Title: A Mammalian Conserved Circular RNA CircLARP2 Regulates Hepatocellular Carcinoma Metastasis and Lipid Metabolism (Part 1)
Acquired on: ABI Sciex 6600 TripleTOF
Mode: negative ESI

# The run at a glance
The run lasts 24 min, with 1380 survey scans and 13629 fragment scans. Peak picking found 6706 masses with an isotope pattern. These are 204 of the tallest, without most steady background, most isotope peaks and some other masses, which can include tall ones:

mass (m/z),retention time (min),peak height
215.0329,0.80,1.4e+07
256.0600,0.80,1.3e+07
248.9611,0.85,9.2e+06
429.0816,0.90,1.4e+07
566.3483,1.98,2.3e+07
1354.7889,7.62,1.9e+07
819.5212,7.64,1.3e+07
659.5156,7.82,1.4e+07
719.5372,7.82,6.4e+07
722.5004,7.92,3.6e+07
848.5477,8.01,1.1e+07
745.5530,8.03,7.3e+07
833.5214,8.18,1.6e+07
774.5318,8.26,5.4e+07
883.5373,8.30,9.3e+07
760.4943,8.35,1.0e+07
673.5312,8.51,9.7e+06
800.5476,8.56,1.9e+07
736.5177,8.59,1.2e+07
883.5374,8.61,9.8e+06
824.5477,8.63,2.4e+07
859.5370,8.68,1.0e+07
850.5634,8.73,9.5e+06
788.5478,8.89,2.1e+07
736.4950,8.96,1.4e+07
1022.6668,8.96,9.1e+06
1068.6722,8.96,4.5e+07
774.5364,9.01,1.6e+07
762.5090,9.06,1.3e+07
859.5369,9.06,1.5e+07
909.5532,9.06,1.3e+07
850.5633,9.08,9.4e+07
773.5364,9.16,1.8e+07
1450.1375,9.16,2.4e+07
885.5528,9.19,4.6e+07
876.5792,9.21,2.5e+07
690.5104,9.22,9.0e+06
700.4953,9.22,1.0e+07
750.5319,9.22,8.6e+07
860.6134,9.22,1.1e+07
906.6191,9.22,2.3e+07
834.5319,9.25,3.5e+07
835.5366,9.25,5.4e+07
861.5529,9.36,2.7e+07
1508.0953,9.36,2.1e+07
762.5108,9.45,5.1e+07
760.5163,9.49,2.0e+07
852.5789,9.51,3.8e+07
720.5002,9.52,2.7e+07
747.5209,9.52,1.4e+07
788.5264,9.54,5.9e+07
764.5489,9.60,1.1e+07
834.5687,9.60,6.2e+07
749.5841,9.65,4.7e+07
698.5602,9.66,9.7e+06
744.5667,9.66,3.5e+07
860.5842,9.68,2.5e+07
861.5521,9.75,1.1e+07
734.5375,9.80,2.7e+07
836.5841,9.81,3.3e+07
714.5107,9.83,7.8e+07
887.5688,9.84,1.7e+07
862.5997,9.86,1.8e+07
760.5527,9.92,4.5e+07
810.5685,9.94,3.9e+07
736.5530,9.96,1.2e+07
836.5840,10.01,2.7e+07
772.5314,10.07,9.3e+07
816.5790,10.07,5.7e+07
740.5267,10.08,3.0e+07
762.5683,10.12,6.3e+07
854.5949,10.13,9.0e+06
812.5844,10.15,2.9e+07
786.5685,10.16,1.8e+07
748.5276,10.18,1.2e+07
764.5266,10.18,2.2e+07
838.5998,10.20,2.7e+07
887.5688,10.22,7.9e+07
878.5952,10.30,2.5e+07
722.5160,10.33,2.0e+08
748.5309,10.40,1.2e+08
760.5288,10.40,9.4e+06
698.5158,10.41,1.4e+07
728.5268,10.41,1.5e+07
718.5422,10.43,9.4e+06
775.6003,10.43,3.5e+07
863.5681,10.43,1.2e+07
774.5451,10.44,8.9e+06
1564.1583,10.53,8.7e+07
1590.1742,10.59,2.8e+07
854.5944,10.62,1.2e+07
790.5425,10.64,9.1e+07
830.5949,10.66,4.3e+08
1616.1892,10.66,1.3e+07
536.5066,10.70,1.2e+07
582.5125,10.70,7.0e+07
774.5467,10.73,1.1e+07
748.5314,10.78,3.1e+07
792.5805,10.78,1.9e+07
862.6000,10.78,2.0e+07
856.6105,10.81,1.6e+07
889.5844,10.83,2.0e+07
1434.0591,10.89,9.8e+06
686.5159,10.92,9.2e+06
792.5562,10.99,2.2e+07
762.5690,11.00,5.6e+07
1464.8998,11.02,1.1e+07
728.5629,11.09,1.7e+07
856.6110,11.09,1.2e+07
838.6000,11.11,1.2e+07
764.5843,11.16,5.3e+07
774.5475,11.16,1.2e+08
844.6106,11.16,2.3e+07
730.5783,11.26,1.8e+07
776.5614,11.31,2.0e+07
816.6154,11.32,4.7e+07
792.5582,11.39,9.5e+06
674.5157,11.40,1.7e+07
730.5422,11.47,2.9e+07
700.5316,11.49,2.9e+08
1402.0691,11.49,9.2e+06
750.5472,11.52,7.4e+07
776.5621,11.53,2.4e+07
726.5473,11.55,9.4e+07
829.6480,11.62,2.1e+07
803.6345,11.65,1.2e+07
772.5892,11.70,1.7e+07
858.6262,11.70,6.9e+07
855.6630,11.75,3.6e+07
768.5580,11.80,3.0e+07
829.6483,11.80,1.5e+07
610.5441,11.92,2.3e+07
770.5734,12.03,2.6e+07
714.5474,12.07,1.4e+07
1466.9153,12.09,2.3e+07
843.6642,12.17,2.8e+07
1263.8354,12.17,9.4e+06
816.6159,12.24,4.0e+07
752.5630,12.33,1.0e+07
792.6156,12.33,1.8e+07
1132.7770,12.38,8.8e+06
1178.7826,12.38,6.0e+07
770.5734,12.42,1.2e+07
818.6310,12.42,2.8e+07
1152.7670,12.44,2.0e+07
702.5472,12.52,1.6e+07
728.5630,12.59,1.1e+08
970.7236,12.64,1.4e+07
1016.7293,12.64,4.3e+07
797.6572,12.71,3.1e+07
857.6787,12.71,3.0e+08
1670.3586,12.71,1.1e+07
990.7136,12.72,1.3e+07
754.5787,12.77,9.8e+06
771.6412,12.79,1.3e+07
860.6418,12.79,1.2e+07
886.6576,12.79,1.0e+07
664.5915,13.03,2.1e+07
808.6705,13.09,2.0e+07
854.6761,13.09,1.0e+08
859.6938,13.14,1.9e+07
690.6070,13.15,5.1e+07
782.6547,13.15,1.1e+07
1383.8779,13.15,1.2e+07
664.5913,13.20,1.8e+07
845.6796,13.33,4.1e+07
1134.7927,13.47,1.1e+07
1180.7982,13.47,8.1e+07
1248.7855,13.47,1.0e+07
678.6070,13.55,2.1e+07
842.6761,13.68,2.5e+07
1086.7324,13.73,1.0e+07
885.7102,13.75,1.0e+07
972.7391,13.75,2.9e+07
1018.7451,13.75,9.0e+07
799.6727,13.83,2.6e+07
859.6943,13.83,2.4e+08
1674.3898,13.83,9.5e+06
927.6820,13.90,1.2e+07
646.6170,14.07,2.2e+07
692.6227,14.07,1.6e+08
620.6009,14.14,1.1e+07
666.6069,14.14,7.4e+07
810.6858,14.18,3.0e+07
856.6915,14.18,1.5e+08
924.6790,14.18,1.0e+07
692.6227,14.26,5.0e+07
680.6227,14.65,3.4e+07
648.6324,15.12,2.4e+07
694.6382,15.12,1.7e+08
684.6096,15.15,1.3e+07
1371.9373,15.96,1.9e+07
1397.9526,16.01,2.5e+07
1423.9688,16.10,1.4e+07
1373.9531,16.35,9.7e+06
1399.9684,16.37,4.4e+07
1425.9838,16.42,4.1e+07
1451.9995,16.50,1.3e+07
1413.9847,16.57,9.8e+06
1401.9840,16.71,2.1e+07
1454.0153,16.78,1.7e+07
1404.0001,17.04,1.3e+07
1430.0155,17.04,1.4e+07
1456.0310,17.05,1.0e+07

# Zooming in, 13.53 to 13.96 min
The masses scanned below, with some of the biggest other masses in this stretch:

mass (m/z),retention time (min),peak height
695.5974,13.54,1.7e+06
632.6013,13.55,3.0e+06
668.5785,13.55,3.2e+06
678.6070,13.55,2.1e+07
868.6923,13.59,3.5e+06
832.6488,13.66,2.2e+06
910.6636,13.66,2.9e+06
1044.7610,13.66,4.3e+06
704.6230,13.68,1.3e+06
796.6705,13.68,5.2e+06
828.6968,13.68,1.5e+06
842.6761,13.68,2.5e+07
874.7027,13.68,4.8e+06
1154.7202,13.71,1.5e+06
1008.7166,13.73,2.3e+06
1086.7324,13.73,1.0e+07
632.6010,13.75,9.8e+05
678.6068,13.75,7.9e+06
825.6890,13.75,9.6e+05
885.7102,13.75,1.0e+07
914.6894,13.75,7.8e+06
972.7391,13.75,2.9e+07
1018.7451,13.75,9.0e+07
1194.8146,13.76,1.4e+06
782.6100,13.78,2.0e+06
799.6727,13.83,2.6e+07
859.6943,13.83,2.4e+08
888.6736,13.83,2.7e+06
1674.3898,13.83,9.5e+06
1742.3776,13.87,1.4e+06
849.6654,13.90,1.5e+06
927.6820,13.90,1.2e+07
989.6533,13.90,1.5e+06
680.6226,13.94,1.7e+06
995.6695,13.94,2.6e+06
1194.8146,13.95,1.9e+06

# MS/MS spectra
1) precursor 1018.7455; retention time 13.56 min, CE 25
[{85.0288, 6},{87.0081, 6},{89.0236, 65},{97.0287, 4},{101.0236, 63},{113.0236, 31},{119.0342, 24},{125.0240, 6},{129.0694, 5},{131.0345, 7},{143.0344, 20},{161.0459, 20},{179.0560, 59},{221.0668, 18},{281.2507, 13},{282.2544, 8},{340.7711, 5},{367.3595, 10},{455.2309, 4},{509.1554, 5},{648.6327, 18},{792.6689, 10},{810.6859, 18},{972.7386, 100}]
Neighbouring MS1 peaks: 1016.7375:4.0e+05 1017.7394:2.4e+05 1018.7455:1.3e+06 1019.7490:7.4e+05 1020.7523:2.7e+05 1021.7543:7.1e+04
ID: Composition C59H103NO10P-; not identified further. What was isolated is the M+2 isotope of that ion.

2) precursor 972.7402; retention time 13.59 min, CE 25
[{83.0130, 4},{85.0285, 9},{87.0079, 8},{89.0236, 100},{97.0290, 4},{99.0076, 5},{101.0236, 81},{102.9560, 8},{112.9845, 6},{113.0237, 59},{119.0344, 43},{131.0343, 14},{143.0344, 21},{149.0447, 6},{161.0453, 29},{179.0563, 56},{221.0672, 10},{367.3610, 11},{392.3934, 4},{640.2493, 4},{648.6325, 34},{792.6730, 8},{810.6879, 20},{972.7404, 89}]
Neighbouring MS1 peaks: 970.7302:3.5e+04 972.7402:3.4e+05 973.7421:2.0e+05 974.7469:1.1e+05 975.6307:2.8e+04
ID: Composition C54H102NO13-; not identified further.

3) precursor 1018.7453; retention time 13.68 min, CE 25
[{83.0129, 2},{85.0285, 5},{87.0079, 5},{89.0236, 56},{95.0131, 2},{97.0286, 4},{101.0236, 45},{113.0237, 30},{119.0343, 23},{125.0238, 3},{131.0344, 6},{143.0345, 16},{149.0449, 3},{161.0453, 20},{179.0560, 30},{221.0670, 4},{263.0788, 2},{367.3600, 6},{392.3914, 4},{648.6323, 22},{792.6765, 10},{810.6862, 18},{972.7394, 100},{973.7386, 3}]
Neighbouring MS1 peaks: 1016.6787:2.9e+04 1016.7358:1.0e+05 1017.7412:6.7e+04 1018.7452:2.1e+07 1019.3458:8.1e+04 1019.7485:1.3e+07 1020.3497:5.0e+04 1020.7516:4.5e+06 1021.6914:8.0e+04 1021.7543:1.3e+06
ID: Elutes with scan 2, and together they fit one molecule, C54H103NO13, as [M-H]- there and [M+HCOO]- here. That would make the ion C55H104NO15-.
Fragment ions:
  131.0344 C5H7O4-
  143.0345 C6H7O4-
  161.0453 C6H9O5-
  179.0560 C6H11O6-
  221.0670 C8H13O7-
  367.3600 C24H47O2-
  648.6323 C42H82NO3-
  792.6765 C48H90NO7-
  810.6862 C48H92NO8-
  972.7394 C54H102NO13- loss of CH2O2

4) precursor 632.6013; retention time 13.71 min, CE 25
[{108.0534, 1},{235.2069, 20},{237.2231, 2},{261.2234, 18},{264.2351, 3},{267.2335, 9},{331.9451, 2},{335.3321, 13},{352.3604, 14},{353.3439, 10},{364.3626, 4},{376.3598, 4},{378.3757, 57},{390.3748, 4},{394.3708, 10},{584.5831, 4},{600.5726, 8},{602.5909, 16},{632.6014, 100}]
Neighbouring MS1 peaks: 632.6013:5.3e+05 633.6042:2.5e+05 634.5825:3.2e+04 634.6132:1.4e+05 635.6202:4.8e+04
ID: Composition C41H78NO3-; not identified further. Likely class: Fatty Acyls.
Fragment ions:
  235.2069 C16H27O-
  261.2234 C18H29O-
  264.2351 C17H30NO-
  267.2335 C17H31O2-
  335.3321 C23H43O-
  352.3604 C23H46NO-
  353.3439 C23H45O2-
  376.3598 C25H46NO-
  378.3757 C25H48NO-
  390.3748 C26H48NO-
  394.3708 C25H48NO2-
  600.5726 C40H74NO2- loss of CH4O
  602.5909 C40H76NO2- loss of CH2O
  632.6014 C41H78NO3- precursor

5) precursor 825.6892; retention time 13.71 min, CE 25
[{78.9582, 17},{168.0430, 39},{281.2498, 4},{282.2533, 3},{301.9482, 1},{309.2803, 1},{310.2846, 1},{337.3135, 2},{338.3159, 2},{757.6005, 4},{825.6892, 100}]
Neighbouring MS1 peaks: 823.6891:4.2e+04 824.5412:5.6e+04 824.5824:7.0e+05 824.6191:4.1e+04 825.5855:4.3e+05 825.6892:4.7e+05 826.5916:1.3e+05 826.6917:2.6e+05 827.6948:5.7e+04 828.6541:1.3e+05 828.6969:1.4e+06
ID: Likely formula C48H95N2O6P ([M-H]-, ion C48H94N2O6P-). Likely class: Sphingolipids.
Fragment ions:
  168.0430 C4H11NO4P-
  281.2498 C18H33O2-
  825.6892 C48H94N2O6P- precursor

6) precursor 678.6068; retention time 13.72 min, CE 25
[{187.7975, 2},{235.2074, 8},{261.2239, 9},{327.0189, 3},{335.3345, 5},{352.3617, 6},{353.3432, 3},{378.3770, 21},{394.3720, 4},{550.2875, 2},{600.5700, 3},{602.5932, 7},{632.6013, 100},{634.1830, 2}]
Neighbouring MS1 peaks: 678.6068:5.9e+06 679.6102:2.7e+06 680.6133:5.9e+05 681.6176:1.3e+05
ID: Composition C42H80NO5-; not identified further.
Fragment ions:
  235.2074 C16H27O-
  261.2239 C18H29O-
  632.6013 C41H78NO3- loss of CH2O2

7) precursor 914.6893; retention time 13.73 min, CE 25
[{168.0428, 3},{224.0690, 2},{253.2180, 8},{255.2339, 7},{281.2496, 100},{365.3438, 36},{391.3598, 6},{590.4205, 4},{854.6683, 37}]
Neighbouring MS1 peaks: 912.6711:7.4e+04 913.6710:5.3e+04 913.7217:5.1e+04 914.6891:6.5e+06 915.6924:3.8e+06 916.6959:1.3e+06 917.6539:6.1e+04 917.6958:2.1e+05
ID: PC 18:1_24:1, C50H96NO8P, [M+HCOO]-; phosphatidylcholine by its class-specific fragments.
Fragment ions:
  253.2180 C16H29O2-
  255.2339 C16H31O2-
  281.2496 C18H33O2-
  365.3438 C24H45O2-
  391.3598 C26H47O2-
  590.4205 C31H61NO7P-
  854.6683 C49H93NO8P- loss of C2H4O2

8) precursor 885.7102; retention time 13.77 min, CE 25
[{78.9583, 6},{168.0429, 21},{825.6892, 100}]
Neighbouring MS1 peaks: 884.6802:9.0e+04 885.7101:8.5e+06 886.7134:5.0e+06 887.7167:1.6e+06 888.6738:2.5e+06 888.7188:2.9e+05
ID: Lipid: SM 44:2;O2 (C49H97N2O6P, [M+HCOO]-).
Fragment ions:
  168.0429 C4H11NO4P-
  825.6892 C48H94N2O6P- loss of C2H4O2

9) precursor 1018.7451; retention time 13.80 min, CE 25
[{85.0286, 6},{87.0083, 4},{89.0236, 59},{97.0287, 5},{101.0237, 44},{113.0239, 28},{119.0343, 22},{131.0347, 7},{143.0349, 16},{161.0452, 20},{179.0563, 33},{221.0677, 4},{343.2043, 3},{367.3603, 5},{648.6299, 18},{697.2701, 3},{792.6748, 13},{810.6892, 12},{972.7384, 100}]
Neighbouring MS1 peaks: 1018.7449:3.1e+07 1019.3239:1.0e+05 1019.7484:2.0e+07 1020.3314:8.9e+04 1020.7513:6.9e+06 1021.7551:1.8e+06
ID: This mass peaks at the same time as that of scan 2, and together they fit one molecule, C54H103NO13, as [M-H]- there and [M+HCOO]- here. The ion is then C55H104NO15-.
Fragment ions:
  87.0083 C3H3O3-
  113.0239 C5H5O3-
  131.0347 C5H7O4-
  143.0349 C6H7O4-
  161.0452 C6H9O5-
  179.0563 C6H11O6-
  221.0677 C8H13O7-
  367.3603 C24H47O2-
  792.6748 C48H90NO7-
  972.7384 C54H102NO13- loss of CH2O2

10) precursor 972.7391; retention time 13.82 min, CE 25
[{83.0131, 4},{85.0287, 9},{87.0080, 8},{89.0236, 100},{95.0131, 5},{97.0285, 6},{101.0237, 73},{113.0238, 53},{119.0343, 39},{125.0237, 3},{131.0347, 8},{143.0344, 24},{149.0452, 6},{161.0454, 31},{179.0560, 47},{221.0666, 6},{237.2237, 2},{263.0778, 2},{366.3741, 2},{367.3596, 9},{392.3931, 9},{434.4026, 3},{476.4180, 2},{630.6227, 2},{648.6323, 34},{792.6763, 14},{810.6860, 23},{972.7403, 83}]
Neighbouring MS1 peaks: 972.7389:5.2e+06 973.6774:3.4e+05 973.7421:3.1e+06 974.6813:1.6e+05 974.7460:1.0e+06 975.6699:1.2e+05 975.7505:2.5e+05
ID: Composition C54H102NO13-; not identified further.

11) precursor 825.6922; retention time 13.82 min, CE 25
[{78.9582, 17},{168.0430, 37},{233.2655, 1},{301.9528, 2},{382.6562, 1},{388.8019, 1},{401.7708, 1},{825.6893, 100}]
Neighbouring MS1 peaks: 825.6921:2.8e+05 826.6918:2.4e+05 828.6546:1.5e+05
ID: Comes out with scan 8, whose fragments include this mass, so it may be a piece formed before the scan. From this scan alone: Best ion formula, uncertain: C48H94N2O6P-. A better scan would help confirm this.
Fragment ions:
  168.0430 C4H11NO4P-
  825.6893 C48H94N2O6P- precursor

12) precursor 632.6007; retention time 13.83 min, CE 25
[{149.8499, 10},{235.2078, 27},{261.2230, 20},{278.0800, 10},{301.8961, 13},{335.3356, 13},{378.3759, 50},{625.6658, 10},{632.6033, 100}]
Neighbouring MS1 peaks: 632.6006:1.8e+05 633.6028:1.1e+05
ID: Comes out with scan 6, which has this ion among its fragments, so it may be a piece broken off in the ion source. Without that clue: [M-H]- of Cer 41:2;O2, C41H79NO3.
Fragment ions:
  235.2078 C16H27O-
  261.2230 C18H29O-
  378.3759 C25H48NO-
  632.6033 C41H78NO3- precursor

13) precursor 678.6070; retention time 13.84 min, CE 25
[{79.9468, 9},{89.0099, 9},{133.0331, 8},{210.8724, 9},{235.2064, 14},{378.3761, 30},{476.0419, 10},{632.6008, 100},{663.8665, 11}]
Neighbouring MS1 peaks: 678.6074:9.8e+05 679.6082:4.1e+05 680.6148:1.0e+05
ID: Comes out with scan 12, and together they fit one molecule, C41H79NO3, as [M-H]- there and [M+HCOO]- here. So this ion is probably C42H80NO5-.
Fragment ions:
  378.3761 C25H48NO-
  632.6008 C41H78NO3- loss of CH2O2

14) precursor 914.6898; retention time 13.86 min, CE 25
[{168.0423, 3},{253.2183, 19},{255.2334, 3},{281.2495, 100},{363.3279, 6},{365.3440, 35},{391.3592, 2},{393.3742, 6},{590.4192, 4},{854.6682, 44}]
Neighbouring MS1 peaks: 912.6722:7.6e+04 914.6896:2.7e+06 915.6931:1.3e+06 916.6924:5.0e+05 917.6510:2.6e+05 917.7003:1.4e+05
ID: The fragments point to phosphatidylcholine: PC 18:1_24:1, C50H96NO8P, [M+HCOO]-. Double-bond positions are not determined.
Fragment ions:
  253.2183 C16H29O2-
  281.2495 C18H33O2-
  363.3279 C24H43O2-
  365.3440 C24H45O2-
  393.3742 C26H49O2-
  590.4192 C31H61NO7P-
  854.6682 C49H93NO8P- loss of C2H4O2

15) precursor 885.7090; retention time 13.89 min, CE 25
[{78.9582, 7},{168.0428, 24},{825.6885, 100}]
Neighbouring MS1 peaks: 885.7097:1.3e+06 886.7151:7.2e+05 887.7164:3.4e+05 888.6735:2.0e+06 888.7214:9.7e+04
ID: SM 44:2;O2, C49H97N2O6P, [M+HCOO]-; sphingomyelin by its class-specific fragments. Sum composition; the individual chains are not resolved.
Fragment ions:
  168.0428 C4H11NO4P-
  825.6885 C48H94N2O6P- loss of C2H4O2

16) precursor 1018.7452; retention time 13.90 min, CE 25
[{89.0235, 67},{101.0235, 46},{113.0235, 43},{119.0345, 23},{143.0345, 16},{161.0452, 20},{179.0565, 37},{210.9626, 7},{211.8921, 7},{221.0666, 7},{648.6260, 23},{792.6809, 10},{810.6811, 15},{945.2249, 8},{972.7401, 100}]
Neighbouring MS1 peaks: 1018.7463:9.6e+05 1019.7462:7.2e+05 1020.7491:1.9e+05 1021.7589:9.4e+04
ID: This mass peaks at the same time as that of scan 2, and the two masses fit one molecule, C54H103NO13, as [M-H]- there and [M+HCOO]- here. The ion is then C55H104NO15-.
Fragment ions:
  119.0345 C4H7O4-
  143.0345 C6H7O4-
  161.0452 C6H9O5-
  179.0565 C6H11O6-
  221.0666 C8H13O7-
  972.7401 C54H102NO13- loss of CH2O2

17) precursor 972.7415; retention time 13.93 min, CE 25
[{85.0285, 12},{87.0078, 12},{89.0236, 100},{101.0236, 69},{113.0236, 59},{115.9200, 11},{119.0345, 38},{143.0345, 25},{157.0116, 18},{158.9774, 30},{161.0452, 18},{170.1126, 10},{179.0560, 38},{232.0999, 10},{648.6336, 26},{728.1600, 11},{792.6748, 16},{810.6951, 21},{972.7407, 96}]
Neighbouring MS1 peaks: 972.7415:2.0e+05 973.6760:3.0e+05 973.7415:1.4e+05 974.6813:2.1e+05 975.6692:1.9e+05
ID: Precursor loses C6H12O6 to 792.6748, C12H20O10 to 648.6336.

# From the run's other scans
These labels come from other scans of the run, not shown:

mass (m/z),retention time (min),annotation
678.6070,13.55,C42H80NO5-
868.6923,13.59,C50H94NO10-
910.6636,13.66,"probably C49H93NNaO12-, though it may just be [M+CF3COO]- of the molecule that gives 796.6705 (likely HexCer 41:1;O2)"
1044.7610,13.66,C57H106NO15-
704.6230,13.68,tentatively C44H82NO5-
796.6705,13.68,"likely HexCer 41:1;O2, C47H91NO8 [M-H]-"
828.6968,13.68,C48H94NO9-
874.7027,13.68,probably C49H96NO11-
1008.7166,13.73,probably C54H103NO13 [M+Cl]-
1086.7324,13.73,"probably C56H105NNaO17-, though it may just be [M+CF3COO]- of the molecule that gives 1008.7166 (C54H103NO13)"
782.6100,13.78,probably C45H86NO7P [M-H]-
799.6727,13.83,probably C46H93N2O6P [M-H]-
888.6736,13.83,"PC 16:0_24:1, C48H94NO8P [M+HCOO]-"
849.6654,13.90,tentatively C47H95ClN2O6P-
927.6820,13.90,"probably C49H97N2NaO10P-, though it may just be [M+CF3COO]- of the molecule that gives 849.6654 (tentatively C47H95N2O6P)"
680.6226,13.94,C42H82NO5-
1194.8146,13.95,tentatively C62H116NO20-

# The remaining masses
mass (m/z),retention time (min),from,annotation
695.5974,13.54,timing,probably [M+NO3]- of the molecule that gives 678.6070 (C41H79NO3)
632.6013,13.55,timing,probably [M-H]- of the molecule that gives 678.6070 (C41H79NO3)
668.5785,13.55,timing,probably [M+Cl]- of the molecule that gives 678.6070 (C41H79NO3)
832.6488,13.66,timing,probably [M+Cl]- of the molecule that gives 796.6705 (likely HexCer 41:1;O2)
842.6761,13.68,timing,probably [M+HCOO]- of the molecule that gives 796.6705 (likely HexCer 41:1;O2)
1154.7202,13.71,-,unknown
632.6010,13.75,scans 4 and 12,"Cer 41:2;O2, C41H79NO3 [M-H]-"
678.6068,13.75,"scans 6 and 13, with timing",probably [M+HCOO]- of the molecule that gives 632.6010 (Cer 41:2;O2)
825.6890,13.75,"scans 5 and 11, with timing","C48H94N2O6P-, probably an in-source fragment of the molecule that gives 885.7102 (SM 44:2;O2)"
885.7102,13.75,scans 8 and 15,"SM 44:2;O2, C49H97N2O6P [M+HCOO]-"
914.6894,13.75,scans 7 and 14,"PC 18:1_24:1, C50H96NO8P [M+HCOO]-"
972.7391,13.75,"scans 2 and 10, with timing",probably [M-H]- of the molecule that gives 1008.7166 (C54H103NO13)
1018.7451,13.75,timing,probably [M+HCOO]- of the molecule that gives 1008.7166 (C54H103NO13)
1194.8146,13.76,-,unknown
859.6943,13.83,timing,probably [M+HCOO]- of the molecule that gives 849.6654 (tentatively C47H95N2O6P)
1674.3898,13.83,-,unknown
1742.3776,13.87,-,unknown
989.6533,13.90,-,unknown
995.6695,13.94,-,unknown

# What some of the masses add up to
- At 13.55 min, 4 masses probably come from one molecule, C41H79NO3: 678.6070 [M+HCOO]-, 632.6013 [M-H]-, 668.5785 [M+Cl]- and 695.5974 [M+NO3]-.
- At 13.68 min, 3 masses probably come from one molecule, likely HexCer 41:1;O2 (C47H91NO8): 796.6705 [M-H]-, 842.6761 [M+HCOO]- and 832.6488 [M+Cl]-.
- At 13.73 min, 3 masses probably come from one molecule, C54H103NO13: 1008.7166 [M+Cl]-, 972.7391 [M-H]- and 1018.7451 [M+HCOO]-.
- At 13.75 min, 2 masses probably come from one molecule, SM 44:2;O2 (C49H97N2O6P): 885.7102 [M+HCOO]- and 825.6890 fragment.
- At 13.75 min, 2 masses probably come from one molecule, Cer 41:2;O2 (C41H79NO3): 632.6010 [M-H]- and 678.6068 [M+HCOO]-.
- At 13.90 min, 2 masses probably come from one molecule, C47H95N2O6P: 849.6654 [M+Cl]- and 859.6943 [M+HCOO]-.